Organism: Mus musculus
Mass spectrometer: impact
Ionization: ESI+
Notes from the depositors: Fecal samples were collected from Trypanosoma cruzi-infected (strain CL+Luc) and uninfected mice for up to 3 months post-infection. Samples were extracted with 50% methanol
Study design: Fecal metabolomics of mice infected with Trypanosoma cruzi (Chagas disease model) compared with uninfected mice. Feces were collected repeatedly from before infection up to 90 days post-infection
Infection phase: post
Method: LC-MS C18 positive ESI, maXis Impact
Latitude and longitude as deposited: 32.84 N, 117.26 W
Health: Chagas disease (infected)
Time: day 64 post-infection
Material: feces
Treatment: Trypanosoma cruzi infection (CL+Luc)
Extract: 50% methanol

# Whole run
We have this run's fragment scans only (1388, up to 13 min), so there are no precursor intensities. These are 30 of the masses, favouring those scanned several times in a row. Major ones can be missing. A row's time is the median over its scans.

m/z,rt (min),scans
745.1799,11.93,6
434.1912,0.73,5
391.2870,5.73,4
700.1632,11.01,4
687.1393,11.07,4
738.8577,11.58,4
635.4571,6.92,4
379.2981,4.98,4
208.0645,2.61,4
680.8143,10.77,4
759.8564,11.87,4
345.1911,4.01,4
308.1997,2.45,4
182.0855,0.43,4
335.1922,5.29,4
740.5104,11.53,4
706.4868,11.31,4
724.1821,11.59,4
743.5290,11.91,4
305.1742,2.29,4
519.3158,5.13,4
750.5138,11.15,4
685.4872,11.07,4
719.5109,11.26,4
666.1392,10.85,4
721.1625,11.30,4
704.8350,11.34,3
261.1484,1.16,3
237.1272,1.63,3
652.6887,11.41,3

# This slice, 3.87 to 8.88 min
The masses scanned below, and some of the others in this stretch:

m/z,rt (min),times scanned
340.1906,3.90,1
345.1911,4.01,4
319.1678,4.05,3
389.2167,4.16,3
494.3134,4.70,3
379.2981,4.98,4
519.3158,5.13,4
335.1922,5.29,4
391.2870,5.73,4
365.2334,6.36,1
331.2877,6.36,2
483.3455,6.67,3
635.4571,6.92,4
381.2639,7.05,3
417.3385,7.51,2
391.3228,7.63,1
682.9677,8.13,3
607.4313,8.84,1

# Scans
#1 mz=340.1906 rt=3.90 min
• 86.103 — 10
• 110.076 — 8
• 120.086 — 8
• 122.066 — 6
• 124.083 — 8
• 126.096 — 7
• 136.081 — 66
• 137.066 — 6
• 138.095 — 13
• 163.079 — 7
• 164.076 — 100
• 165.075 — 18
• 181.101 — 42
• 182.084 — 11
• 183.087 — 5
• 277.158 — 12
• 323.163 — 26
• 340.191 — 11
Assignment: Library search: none. Candidate ion formulas, none certain: C13H30N3O5S+, score 0.18. Mass differences fit NH3 to 323.163.

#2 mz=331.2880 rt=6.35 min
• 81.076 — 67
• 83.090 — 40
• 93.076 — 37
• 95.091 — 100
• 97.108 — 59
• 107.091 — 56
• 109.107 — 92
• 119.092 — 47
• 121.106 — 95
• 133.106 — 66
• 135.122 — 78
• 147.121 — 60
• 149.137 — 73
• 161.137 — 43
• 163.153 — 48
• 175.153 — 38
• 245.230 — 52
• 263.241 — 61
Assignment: Ion formula probably C19H39O4+. This scan alone may not settle the call. Some main peaks are unassigned, so the spectrum may be mixed.

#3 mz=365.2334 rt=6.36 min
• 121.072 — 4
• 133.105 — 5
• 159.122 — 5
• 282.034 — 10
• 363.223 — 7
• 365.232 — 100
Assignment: Ion formula probably C19H34NaO5+. This ion alone may not settle the call.

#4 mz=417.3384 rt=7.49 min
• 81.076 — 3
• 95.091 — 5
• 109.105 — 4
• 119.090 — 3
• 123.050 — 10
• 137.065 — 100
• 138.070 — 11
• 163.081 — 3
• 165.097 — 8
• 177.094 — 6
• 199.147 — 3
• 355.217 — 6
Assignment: Ion formula probably C27H45O3+. This scan alone may not settle the call. Some main peaks are unassigned, so the spectrum may be mixed.

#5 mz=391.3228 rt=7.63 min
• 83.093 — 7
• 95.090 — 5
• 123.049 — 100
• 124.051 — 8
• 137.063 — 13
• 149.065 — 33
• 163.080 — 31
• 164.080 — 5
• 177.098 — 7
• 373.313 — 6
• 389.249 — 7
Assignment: Ion formula probably C25H43O3+. This scan alone may not settle the call. Some main peaks are unassigned, so the spectrum may be mixed.

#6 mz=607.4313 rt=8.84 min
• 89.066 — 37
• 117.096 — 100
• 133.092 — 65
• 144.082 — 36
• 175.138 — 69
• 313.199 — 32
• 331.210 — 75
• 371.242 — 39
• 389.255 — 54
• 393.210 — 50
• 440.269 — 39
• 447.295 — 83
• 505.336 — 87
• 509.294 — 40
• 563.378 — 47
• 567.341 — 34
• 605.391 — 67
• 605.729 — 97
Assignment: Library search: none. No formula scored well. Small ions: 144.082 C10H10N+.

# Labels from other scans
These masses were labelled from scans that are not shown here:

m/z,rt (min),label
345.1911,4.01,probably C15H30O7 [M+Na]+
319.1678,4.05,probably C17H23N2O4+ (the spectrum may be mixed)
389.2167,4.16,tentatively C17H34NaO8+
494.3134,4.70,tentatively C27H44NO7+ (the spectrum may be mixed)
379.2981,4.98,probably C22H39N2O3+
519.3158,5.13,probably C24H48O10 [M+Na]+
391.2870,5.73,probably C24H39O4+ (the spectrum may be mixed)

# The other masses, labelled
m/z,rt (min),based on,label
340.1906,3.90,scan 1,unassigned
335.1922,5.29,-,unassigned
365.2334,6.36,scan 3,tentatively C19H34NaO5+
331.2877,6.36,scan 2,tentatively C19H39O4+ (the spectrum may be mixed)
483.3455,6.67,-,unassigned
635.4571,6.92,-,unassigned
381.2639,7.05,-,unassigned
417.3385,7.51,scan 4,tentatively C27H45O3+ (the spectrum may be mixed)
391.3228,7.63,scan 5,tentatively C25H43O3+ (the spectrum may be mixed)
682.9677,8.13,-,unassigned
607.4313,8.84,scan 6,unassigned